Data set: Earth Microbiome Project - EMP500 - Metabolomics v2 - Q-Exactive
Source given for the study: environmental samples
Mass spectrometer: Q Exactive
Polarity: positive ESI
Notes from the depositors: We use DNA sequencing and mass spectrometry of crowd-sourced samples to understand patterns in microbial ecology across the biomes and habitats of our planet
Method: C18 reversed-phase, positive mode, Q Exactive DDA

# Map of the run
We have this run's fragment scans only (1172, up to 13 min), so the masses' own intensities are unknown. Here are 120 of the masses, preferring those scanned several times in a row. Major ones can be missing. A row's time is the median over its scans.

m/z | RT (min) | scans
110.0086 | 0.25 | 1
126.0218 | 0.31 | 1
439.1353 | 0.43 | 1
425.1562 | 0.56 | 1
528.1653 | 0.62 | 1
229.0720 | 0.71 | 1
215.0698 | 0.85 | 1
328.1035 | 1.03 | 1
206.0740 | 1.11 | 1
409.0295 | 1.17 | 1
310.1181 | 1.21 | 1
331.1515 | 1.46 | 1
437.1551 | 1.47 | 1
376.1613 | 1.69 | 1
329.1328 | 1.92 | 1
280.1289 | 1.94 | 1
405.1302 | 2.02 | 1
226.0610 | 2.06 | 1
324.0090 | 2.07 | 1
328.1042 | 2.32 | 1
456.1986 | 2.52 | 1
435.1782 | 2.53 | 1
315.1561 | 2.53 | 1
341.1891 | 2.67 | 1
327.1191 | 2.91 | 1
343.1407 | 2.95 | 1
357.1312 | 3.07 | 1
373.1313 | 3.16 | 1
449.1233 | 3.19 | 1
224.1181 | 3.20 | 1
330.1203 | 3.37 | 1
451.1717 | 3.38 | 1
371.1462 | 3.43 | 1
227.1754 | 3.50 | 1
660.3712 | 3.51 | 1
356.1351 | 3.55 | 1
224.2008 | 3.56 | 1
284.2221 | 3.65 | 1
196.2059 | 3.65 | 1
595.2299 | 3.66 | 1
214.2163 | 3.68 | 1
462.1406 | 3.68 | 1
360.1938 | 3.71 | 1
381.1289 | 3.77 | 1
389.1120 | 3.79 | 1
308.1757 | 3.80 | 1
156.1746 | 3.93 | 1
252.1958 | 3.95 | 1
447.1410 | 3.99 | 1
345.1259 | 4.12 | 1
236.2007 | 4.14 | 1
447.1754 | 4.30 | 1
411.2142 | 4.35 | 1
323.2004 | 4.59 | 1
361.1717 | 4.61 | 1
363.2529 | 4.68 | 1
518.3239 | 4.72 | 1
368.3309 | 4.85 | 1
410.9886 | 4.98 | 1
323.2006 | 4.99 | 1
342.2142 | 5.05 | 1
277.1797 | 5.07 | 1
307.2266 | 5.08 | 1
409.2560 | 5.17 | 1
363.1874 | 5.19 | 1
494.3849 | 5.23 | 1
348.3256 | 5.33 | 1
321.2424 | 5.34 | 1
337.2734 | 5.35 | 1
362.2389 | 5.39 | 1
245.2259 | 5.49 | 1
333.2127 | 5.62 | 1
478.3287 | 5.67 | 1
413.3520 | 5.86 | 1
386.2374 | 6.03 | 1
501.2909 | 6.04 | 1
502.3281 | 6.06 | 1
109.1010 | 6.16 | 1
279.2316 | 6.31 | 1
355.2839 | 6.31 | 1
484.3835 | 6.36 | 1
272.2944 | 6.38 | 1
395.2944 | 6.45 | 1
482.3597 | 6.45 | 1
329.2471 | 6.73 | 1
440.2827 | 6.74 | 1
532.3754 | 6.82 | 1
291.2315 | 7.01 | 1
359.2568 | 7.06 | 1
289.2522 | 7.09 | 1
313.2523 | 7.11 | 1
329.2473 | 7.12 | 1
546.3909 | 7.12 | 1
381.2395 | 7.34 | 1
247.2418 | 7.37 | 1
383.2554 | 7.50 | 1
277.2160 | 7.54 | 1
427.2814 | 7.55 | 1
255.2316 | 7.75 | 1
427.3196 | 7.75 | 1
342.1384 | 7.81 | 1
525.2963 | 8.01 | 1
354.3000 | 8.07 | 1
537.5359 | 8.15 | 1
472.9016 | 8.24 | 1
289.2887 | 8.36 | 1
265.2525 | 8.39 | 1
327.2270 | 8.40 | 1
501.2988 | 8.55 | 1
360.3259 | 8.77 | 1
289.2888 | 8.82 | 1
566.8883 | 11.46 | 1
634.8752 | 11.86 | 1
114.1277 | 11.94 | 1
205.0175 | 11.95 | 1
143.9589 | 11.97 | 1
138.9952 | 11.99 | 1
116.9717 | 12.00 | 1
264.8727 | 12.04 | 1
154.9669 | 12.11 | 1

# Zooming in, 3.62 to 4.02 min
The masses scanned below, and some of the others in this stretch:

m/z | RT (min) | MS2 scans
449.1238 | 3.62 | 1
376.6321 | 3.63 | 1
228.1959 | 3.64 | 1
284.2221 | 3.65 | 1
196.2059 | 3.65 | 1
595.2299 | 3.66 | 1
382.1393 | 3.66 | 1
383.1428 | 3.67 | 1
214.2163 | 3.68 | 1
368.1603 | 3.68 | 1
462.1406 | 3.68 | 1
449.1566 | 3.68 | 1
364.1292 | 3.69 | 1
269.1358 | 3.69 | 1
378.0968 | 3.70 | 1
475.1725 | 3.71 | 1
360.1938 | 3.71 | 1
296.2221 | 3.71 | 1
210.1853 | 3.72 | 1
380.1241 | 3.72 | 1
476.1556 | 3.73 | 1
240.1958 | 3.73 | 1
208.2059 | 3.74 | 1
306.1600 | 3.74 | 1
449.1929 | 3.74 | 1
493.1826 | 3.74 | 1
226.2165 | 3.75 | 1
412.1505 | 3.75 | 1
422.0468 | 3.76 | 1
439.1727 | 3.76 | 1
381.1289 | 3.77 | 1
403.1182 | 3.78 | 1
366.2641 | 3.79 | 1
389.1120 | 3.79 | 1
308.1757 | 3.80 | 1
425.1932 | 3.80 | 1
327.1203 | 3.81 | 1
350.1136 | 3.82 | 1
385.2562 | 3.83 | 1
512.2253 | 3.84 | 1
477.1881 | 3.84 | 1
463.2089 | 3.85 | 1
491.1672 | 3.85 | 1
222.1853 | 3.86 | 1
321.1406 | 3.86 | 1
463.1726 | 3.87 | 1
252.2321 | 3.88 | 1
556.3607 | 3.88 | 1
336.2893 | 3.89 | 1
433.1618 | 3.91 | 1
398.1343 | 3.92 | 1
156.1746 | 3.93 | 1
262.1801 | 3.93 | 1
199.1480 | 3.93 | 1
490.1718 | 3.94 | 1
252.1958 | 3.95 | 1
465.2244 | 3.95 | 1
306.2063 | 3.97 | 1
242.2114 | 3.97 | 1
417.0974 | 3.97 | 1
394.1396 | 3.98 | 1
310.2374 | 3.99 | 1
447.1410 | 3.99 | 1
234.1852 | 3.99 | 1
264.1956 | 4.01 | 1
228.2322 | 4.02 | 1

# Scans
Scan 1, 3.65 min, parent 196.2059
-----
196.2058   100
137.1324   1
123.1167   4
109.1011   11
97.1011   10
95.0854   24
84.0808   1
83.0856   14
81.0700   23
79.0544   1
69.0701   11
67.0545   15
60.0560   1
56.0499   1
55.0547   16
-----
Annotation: Composition C13H26N+; not identified further.
Peaks: 55.0547 C4H7+; 56.0499 C3H6N+; 67.0545 C5H7+; 69.0701 C5H9+; 79.0544 C6H7+; 81.0700 C6H9+; 83.0856 C6H11+; 95.0854 C7H11+; 97.1011 C7H13+ (loss of C6H13N); 109.1011 C8H13+ (loss of C5H13N); 123.1167 C9H15+ (loss of C4H11N); 196.2058 precursor

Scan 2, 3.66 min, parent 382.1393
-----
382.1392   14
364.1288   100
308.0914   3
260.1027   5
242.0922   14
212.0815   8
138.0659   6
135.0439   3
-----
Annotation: C20H20N3O5+; most likely C20H19N3O5 as [M+H]+. No structure assigned. Likely class: Benzodioxoles.
Peaks: 138.0659 C6H8N3O+; 212.0815 C12H10N3O+; 242.0922 C13H12N3O2+; 260.1027 C13H14N3O3+; 364.1288 C20H18N3O4+ (loss of H2O); 382.1392 precursor

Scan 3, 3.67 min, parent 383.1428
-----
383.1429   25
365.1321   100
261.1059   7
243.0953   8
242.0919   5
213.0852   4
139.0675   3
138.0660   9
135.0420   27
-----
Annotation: Composition C20H20N3O5+; not identified further. What was isolated is the M+1 isotope of that ion.

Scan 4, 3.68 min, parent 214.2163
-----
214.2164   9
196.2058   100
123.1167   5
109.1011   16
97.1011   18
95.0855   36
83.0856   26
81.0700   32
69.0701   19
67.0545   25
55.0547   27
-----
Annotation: C13H28NO+; most likely C13H27NO as [M+H]+. No structure assigned.
Peaks: 55.0547 C4H7+; 67.0545 C5H7+; 69.0701 C5H9+; 81.0700 C6H9+; 83.0856 C6H11+; 95.0855 C7H11+; 97.1011 C7H13+; 109.1011 C8H13+; 196.2058 C13H26N+ (loss of H2O); 214.2164 precursor

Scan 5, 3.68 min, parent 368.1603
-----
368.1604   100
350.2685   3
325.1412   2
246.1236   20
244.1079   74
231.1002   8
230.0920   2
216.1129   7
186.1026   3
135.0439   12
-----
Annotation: C20H22N3O4+; most likely C20H21N3O4 as [M+H]+. No structure assigned. Likely class: Benzodioxoles.
Peaks: 135.0439 C8H7O2+; 186.1026 C11H12N3+; 216.1129 C12H14N3O+; 231.1002 C12H13N3O2+•; 244.1079 C13H14N3O2+; 246.1236 C13H16N3O2+; 368.1604 precursor

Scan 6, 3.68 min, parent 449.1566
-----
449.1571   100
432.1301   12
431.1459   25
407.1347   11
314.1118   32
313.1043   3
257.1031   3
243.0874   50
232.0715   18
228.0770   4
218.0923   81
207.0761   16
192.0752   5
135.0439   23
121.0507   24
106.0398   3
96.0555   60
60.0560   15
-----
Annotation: C22H21N6O5+; most likely C22H20N6O5 as [M+H]+. No structure assigned.
Peaks: 96.0555 C4H6N3+; 121.0507 C5H5N4+; 135.0439 C8H7O2+; 207.0761 C10H11N2O3+; 218.0923 C11H12N3O2+; 228.0770 C12H10N3O2+; 232.0715 C11H10N3O3+; 243.0874 C12H11N4O2+; 257.1031 C13H13N4O2+; 314.1118 C14H14N6O3+•; 407.1347 C21H19N4O5+ (loss of CH2N2); 431.1459 C22H19N6O4+ (loss of H2O); 432.1301 C22H18N5O5+ (loss of NH3); 449.1571 precursor

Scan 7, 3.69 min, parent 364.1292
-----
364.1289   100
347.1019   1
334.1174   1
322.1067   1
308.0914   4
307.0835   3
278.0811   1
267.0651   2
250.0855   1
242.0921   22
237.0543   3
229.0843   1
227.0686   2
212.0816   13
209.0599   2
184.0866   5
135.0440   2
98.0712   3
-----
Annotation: Appears at about the same time as scan 2, and the two masses fit one molecule, C20H19N3O5, as [M+H]+ there and [M+H-H2O]+ here. The ion is then C20H18N3O4+.
Peaks: 98.0712 C4H8N3+; 135.0440 C8H7O2+; 184.0866 C11H10N3+; 209.0599 C14H9O2+; 212.0816 C12H10N3O+; 227.0686 C12H9N3O2+•; 237.0543 C15H9O3+; 242.0921 C13H12N3O2+; 250.0855 C16H12NO2+; 267.0651 C16H11O4+ (loss of C4H7N3); 278.0811 C17H12NO3+ (loss of C3H6N2O); 307.0835 C18H13NO4+•; 308.0914 C18H14NO4+ (loss of C2H4N2); 322.1067 C19H16NO4+ (loss of CH2N2); 347.1019 C20H15N2O4+ (loss of NH3); 364.1289 precursor

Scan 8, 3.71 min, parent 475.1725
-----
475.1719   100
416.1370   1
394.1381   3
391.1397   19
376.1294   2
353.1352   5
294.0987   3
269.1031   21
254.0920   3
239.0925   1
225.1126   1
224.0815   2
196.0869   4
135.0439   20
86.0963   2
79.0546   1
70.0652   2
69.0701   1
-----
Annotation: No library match. Formula: undetermined. By mass alone: 86.0963 C5H12N+, 70.0652 C4H8N+.

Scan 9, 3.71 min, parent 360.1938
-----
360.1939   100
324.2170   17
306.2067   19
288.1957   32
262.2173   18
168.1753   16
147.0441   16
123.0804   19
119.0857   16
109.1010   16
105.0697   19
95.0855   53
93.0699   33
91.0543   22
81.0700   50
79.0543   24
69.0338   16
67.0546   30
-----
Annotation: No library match. Ranked ion formulas (unconfirmed): C17H31NO5P+, score 0.47. Mass differences fit HCl to 324.2170, H3PO4 to 262.2173. By mass alone: 123.0804 C8H11O+, 119.0857 C9H11+, 109.1010 C8H13+, 105.0697 C8H9+, 95.0855 C7H11+, 93.0699 C7H9+, 91.0543 C7H7+, 81.0700 C6H9+, 79.0543 C6H7+, 69.0338 C4H5O+, 67.0546 C5H7+. Possible markers: 91.0543 (benzyl or tropylium).

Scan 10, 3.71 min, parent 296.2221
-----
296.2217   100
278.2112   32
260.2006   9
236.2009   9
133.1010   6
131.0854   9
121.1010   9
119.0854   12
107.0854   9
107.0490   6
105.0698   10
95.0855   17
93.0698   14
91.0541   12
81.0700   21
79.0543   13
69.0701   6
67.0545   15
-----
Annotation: Composition C17H30NO3+; not identified further.
Peaks: 67.0545 C5H7+; 69.0701 C5H9+; 79.0543 C6H7+; 81.0700 C6H9+; 91.0541 C7H7+; 93.0698 C7H9+; 95.0855 C7H11+; 105.0698 C8H9+; 107.0490 C7H7O+; 107.0854 C8H11+; 119.0854 C9H11+; 121.1010 C9H13+; 131.0854 C10H11+; 133.1010 C10H13+; 236.2009 C15H26NO+ (loss of C2H4O2); 260.2006 C17H26NO+ (loss of 2 H2O); 278.2112 C17H28NO2+ (loss of H2O); 296.2217 precursor

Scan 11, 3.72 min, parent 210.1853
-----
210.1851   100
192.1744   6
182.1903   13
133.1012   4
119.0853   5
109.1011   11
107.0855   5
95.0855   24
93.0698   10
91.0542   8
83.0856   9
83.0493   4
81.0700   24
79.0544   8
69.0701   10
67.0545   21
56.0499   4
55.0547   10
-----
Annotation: Composition C13H24NO+; not identified further.
Peaks: 55.0547 C4H7+; 56.0499 C3H6N+; 67.0545 C5H7+; 69.0701 C5H9+; 79.0544 C6H7+; 81.0700 C6H9+; 83.0493 C5H7O+; 83.0856 C6H11+; 91.0542 C7H7+; 93.0698 C7H9+; 95.0855 C7H11+; 107.0855 C8H11+; 109.1011 C8H13+; 133.1012 C10H13+; 182.1903 C12H24N+ (loss of CO); 192.1744 C13H22N+ (loss of H2O); 210.1851 precursor

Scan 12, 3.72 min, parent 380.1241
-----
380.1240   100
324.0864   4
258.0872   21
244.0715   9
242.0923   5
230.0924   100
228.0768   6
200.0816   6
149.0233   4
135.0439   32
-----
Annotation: C20H18N3O5+; most likely C20H17N3O5 as [M+H]+. No structure assigned.
Peaks: 135.0439 C8H7O2+; 200.0816 C11H10N3O+; 228.0768 C12H10N3O2+; 230.0924 C12H12N3O2+; 242.0923 C13H12N3O2+; 244.0715 C12H10N3O3+; 258.0872 C13H12N3O3+; 380.1240 precursor

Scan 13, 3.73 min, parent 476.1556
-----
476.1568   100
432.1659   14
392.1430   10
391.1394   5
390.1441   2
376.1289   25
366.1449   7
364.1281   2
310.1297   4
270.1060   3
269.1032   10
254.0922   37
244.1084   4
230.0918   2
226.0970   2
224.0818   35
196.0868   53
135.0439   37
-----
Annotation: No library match. Formula: undetermined. Mass differences fit CO2 to 432.1659.

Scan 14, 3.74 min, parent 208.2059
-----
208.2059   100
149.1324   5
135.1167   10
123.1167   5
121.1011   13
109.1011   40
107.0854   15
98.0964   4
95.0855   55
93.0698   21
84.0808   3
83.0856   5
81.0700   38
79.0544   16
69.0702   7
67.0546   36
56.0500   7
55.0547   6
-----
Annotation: Composition C14H26N+; not identified further.
Peaks: 55.0547 C4H7+; 56.0500 C3H6N+; 67.0546 C5H7+; 69.0702 C5H9+; 79.0544 C6H7+; 81.0700 C6H9+; 83.0856 C6H11+; 84.0808 C5H10N+; 93.0698 C7H9+; 95.0855 C7H11+; 98.0964 C6H12N+; 107.0854 C8H11+; 109.1011 C8H13+ (loss of C6H13N); 121.1011 C9H13+ (loss of C5H13N); 123.1167 C9H15+ (loss of C5H11N); 135.1167 C10H15+ (loss of C4H11N); 149.1324 C11H17+ (loss of C3H9N); 208.2059 precursor

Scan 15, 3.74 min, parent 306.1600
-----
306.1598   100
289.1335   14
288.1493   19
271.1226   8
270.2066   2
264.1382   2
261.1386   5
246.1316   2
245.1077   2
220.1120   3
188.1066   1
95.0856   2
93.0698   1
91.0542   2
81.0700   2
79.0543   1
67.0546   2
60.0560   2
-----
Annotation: Composition C19H20N3O+; not identified further.
Peaks: 67.0546 C5H7+; 79.0543 C6H7+; 81.0700 C6H9+; 91.0542 C7H7+; 93.0698 C7H9+; 95.0856 C7H11+; 188.1066 C12H14NO+; 220.1120 C16H14N+ (loss of C3H6N2O); 245.1077 C17H13N2+ (loss of C2H7NO); 261.1386 C18H17N2+ (loss of CH3NO); 264.1382 C18H18NO+ (loss of CH2N2); 271.1226 C19H15N2+ (loss of H2O + NH3); 288.1493 C19H18N3+ (loss of H2O); 289.1335 C19H17N2O+ (loss of NH3); 306.1598 precursor

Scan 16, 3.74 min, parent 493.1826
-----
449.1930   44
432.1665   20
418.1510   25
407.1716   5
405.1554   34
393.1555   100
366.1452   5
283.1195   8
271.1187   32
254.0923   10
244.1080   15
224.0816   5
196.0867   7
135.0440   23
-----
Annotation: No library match. Formula: undetermined. Mass differences fit CO2 to 449.1930, C2H5NO2 to 418.1510.

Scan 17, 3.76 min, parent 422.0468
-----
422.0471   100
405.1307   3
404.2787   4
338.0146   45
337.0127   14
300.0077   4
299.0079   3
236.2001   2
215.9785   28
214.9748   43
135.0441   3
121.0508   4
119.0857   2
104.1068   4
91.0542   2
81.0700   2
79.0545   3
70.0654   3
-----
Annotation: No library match. Ranked ion formulas (unconfirmed): C17H16N3O6S2+, score 0.43. By mass alone: 121.0508 C5H5N4+, 104.1068 C5H14NO+, 91.0542 C7H7+, 79.0545 C6H7+, 70.0654 C4H8N+.

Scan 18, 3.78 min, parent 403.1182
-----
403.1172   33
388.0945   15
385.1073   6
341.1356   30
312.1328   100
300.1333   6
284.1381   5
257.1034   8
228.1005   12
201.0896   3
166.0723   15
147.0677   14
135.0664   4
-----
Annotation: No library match. Ranked ion formulas (unconfirmed): C17H19N6O4S+, score 0.30. By mass alone: 166.0723 C6H8N5O+.

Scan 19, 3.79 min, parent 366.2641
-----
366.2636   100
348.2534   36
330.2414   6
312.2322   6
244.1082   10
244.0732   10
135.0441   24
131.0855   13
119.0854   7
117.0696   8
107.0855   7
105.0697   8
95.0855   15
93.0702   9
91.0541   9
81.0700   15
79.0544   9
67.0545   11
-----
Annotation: C21H36NO4+; most likely C21H35NO4 as [M+H]+. No structure assigned.
Peaks: 67.0545 C5H7+; 79.0544 C6H7+; 81.0700 C6H9+; 91.0541 C7H7+; 93.0702 C7H9+; 95.0855 C7H11+; 105.0697 C8H9+; 107.0855 C8H11+; 117.0696 C9H9+; 119.0854 C9H11+; 131.0855 C10H11+; 135.0441 C8H7O2+; 312.2322 C21H30NO+ (loss of 3 H2O); 330.2414 C21H32NO2+ (loss of 2 H2O); 348.2534 C21H34NO3+ (loss of H2O); 366.2636 precursor

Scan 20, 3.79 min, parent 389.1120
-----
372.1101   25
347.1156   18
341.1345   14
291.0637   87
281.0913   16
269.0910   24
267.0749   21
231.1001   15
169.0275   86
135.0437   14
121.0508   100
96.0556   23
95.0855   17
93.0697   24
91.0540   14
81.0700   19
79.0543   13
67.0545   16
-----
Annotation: Tentative composition C17H18ClN6O3+.
Peaks: 67.0545 C5H7+; 79.0543 C6H7+; 81.0700 C6H9+; 91.0540 C7H7+; 93.0697 C7H9+; 95.0855 C7H11+; 96.0556 C4H6N3+; 121.0508 C5H5N4+; 267.0749 C10H12ClN6O+; 291.0637 C13H12ClN4O2+ (loss of C4H6N2O); 341.1345 C16H17N6O3+ (loss of CHCl); 372.1101 C17H17ClN6O2+•

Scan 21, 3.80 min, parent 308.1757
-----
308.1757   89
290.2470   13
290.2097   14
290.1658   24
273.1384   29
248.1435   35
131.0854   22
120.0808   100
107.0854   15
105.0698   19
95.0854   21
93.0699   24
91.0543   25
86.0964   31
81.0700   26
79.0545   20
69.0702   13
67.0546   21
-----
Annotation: Tentative composition C19H22N3O+.
Peaks: 67.0546 C5H7+; 69.0702 C5H9+; 79.0545 C6H7+; 81.0700 C6H9+; 86.0964 C5H12N+; 91.0543 C7H7+; 93.0699 C7H9+; 95.0854 C7H11+; 105.0698 C8H9+; 107.0854 C8H11+; 120.0808 C8H10N+; 131.0854 C10H11+; 248.1435 C18H18N+ (loss of CH4N2O); 273.1384 C19H17N2+ (loss of H2O + NH3); 290.1658 C19H20N3+ (loss of H2O); 308.1757 precursor

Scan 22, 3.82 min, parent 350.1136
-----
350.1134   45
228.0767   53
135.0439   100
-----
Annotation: Tentative composition C19H16N3O4+.
Peaks: 135.0439 C8H7O2+; 228.0767 C12H10N3O2+; 350.1134 precursor

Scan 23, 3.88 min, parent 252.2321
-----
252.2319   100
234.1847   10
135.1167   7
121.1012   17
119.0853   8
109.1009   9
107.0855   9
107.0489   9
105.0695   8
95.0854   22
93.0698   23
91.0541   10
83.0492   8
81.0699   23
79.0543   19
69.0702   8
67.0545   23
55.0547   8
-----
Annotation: Composition C16H30NO+; not identified further.
Peaks: 55.0547 C4H7+; 67.0545 C5H7+; 69.0702 C5H9+; 79.0543 C6H7+; 81.0699 C6H9+; 83.0492 C5H7O+; 91.0541 C7H7+; 93.0698 C7H9+; 95.0854 C7H11+; 105.0695 C8H9+; 107.0489 C7H7O+; 107.0855 C8H11+; 109.1009 C8H13+; 119.0853 C9H11+; 121.1012 C9H13+; 135.1167 C10H15+; 252.2319 precursor

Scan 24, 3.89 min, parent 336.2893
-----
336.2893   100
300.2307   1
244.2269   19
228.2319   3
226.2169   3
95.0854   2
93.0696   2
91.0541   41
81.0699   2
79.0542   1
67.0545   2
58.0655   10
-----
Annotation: C21H38NO2+; most likely C21H38NO2 as [M]+. No structure assigned. Likely class: Benzene and substituted derivatives.
Chance of each structure for C21H38NO2 [M]+: C[N+](C)(CCCCCCCCCCC(O)CO)Cc1ccccc1 (in silico): 0.18; something else: 0.82
Peaks: 58.0655 C3H8N+; 81.0699 C6H9+; 91.0541 C7H7+; 95.0854 C7H11+; 226.2169 C14H28NO+; 228.2319 C14H30NO+; 244.2269 C14H30NO2+ (loss of C7H8); 336.2893 precursor

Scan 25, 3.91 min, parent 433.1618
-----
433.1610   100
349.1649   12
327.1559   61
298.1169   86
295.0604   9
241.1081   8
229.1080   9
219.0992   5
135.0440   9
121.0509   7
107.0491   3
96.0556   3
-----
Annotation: Tentatively nerigliatin, Cc1cnc(NC(=O)c2cc(Oc3cnc(C(=O)N(C)C)nc3)c3cc(C)oc3c2)cn1 (C22H20N6O4, [M+H]+).
Chance of each structure for C22H20N6O4 [M+H]+: nerigliatin, Cc1cnc(NC(=O)c2cc(Oc3cnc(C(=O)N(C)C)nc3)c3cc(C)oc3c2)cn1: 0.56; something else: 0.44
Peaks: 121.0509 C5H5N4+; 135.0440 C8H7O2+; 219.0992 C9H11N6O+; 229.1080 C12H13N4O+; 241.1081 C13H13N4O+; 298.1169 C14H14N6O2+•; 349.1649 C20H21N4O2+ (loss of C2N2O2); 433.1610 precursor

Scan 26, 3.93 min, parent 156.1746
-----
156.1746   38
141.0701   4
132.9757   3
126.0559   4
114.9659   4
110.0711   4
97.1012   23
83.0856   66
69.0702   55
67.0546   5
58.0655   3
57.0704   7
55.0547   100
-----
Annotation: Composition C10H22N+; not identified further. Likely class: Organonitrogen compounds.
Peaks: 55.0547 C4H7+; 57.0704 C4H9+ (loss of C6H13N); 67.0546 C5H7+; 69.0702 C5H9+ (loss of C5H13N); 83.0856 C6H11+ (loss of C4H11N); 97.1012 C7H13+ (loss of C3H9N); 156.1746 precursor

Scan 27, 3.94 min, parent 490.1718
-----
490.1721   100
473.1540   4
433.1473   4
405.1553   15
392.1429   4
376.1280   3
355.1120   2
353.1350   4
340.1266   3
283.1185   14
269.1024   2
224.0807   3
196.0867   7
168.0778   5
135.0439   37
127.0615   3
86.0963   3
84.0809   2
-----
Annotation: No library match. Formula: undetermined. By mass alone: 86.0963 C5H12N+, 84.0809 C5H10N+.

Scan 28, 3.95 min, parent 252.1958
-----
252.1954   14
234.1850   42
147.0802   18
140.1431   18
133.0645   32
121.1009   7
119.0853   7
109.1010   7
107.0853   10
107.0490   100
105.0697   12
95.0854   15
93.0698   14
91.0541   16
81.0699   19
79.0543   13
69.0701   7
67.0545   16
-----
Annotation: Composition C15H26NO2+; not identified further.
Peaks: 67.0545 C5H7+; 69.0701 C5H9+; 79.0543 C6H7+; 81.0699 C6H9+; 91.0541 C7H7+; 93.0698 C7H9+; 95.0854 C7H11+; 105.0697 C8H9+; 107.0490 C7H7O+; 107.0853 C8H11+; 109.1010 C8H13+; 119.0853 C9H11+; 121.1009 C9H13+; 133.0645 C9H9O+; 140.1431 C9H18N+; 234.1850 C15H24NO+ (loss of H2O); 252.1954 precursor

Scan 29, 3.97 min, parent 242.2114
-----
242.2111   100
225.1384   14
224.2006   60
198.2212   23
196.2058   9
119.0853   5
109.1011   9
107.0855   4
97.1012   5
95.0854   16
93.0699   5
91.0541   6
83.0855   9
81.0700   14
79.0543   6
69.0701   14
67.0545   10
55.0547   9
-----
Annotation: Composition C14H28NO2+; not identified further.
Peaks: 55.0547 C4H7+; 67.0545 C5H7+; 69.0701 C5H9+; 79.0543 C6H7+; 81.0700 C6H9+; 83.0855 C6H11+; 91.0541 C7H7+; 93.0699 C7H9+; 95.0854 C7H11+; 97.1012 C7H13+; 107.0855 C8H11+; 109.1011 C8H13+; 119.0853 C9H11+; 196.2058 C13H26N+ (loss of CH2O2); 198.2212 C13H28N+ (loss of CO2); 224.2006 C14H26NO+ (loss of H2O); 242.2111 precursor

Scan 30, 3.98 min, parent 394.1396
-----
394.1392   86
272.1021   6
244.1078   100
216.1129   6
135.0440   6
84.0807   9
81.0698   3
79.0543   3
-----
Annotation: Tentative composition C21H20N3O5+.
Peaks: 84.0807 C5H10N+; 135.0440 C8H7O2+; 216.1129 C12H14N3O+; 244.1078 C13H14N3O2+; 272.1021 C14H14N3O3+; 394.1392 precursor

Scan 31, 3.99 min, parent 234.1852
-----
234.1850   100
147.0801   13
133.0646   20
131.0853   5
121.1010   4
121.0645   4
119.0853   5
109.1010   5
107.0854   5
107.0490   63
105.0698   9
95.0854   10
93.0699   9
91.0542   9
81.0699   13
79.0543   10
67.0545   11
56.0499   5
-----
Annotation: Composition C15H24NO+; not identified further.
Peaks: 56.0499 C3H6N+; 67.0545 C5H7+; 79.0543 C6H7+; 81.0699 C6H9+; 91.0542 C7H7+; 93.0699 C7H9+; 95.0854 C7H11+; 105.0698 C8H9+; 107.0490 C7H7O+; 107.0854 C8H11+; 109.1010 C8H13+; 119.0853 C9H11+; 121.0645 C8H9O+; 121.1010 C9H13+; 131.0853 C10H11+; 133.0646 C9H9O+; 147.0801 C10H11O+ (loss of C5H13N); 234.1850 precursor

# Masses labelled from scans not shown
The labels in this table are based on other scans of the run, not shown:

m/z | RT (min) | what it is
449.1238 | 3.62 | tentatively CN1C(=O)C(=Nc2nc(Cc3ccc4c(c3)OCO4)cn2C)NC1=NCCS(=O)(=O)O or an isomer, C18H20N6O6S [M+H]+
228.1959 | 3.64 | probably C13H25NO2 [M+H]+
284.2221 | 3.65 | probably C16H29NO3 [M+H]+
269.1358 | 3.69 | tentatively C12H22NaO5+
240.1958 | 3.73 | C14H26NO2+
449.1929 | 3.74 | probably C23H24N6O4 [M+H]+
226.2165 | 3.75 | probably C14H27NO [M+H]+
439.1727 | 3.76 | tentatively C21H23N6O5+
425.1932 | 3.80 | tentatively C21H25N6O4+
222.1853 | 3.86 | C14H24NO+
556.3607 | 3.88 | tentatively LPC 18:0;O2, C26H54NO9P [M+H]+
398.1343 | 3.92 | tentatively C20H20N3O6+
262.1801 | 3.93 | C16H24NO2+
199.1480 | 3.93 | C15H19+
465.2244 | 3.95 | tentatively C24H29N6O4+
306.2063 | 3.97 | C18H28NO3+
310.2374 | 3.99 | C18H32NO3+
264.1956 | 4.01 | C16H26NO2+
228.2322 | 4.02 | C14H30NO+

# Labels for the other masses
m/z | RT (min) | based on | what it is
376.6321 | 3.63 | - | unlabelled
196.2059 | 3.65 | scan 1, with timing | probably [M+H-H2O]+ of the molecule that gives 214.2163 (C13H27NO)
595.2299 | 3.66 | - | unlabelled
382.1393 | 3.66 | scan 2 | probably C20H19N3O5 [M+H]+
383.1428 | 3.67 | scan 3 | perhaps an isotope peak of C20H20N3O5+
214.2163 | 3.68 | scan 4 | probably C13H27NO [M+H]+
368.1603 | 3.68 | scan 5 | probably C20H21N3O4 [M+H]+
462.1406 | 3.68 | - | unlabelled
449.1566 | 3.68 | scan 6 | probably C22H20N6O5 [M+H]+
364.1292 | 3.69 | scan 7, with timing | probably [M+H-H2O]+ of the molecule that gives 382.1393 (C20H19N3O5)
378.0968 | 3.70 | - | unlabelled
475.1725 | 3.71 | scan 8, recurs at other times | unlabelled (perhaps background, or a peak's tail)
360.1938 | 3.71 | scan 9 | unlabelled
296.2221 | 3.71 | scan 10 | C17H30NO3+
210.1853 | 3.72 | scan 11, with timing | probably [M+H-H2O]+ of the molecule that gives 228.1959 (C13H25NO2)
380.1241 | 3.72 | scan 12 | probably C20H17N3O5 [M+H]+
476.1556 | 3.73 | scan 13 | unlabelled
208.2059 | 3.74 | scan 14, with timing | probably [M+H-H2O]+ of the molecule that gives 226.2165 (C14H27NO)
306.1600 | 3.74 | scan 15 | C19H20N3O+
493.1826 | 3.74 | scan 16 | unlabelled
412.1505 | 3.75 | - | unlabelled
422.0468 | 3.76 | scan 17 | unlabelled
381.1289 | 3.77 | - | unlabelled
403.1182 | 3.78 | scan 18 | unlabelled
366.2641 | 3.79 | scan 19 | probably C21H35NO4 [M+H]+
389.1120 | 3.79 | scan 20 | tentatively C17H18ClN6O3+
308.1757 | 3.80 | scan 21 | tentatively C19H22N3O+
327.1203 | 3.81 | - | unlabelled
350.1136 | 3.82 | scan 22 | tentatively C19H16N3O4+
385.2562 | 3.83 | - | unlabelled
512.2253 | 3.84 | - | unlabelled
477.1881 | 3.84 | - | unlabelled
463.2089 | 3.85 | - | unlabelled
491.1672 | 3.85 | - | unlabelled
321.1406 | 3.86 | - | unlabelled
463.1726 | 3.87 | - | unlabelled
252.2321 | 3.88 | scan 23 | C16H30NO+
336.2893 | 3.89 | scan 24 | probably C21H38NO2 [M]+
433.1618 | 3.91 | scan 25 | tentatively nerigliatin, C22H20N6O4 [M+H]+
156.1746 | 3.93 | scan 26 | C10H22N+
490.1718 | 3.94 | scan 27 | unlabelled
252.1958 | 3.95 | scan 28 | C15H26NO2+
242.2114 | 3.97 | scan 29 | C14H28NO2+
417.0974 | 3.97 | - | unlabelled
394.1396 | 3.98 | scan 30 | tentatively C21H20N3O5+
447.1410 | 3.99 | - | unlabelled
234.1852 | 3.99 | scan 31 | C15H24NO+

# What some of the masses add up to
- At 3.64 min, 2 masses probably come from one molecule, C13H25NO2: 228.1959 [M+H]+ and 210.1853 [M+H-H2O]+.
- At 3.66 min, 2 masses probably come from one molecule, C20H19N3O5: 382.1393 [M+H]+ and 364.1292 [M+H-H2O]+.
- At 3.68 min, 2 masses probably come from one molecule, C13H27NO: 214.2163 [M+H]+ and 196.2059 [M+H-H2O]+.
- At 3.75 min, 2 masses probably come from one molecule, C14H27NO: 226.2165 [M+H]+ and 208.2059 [M+H-H2O]+.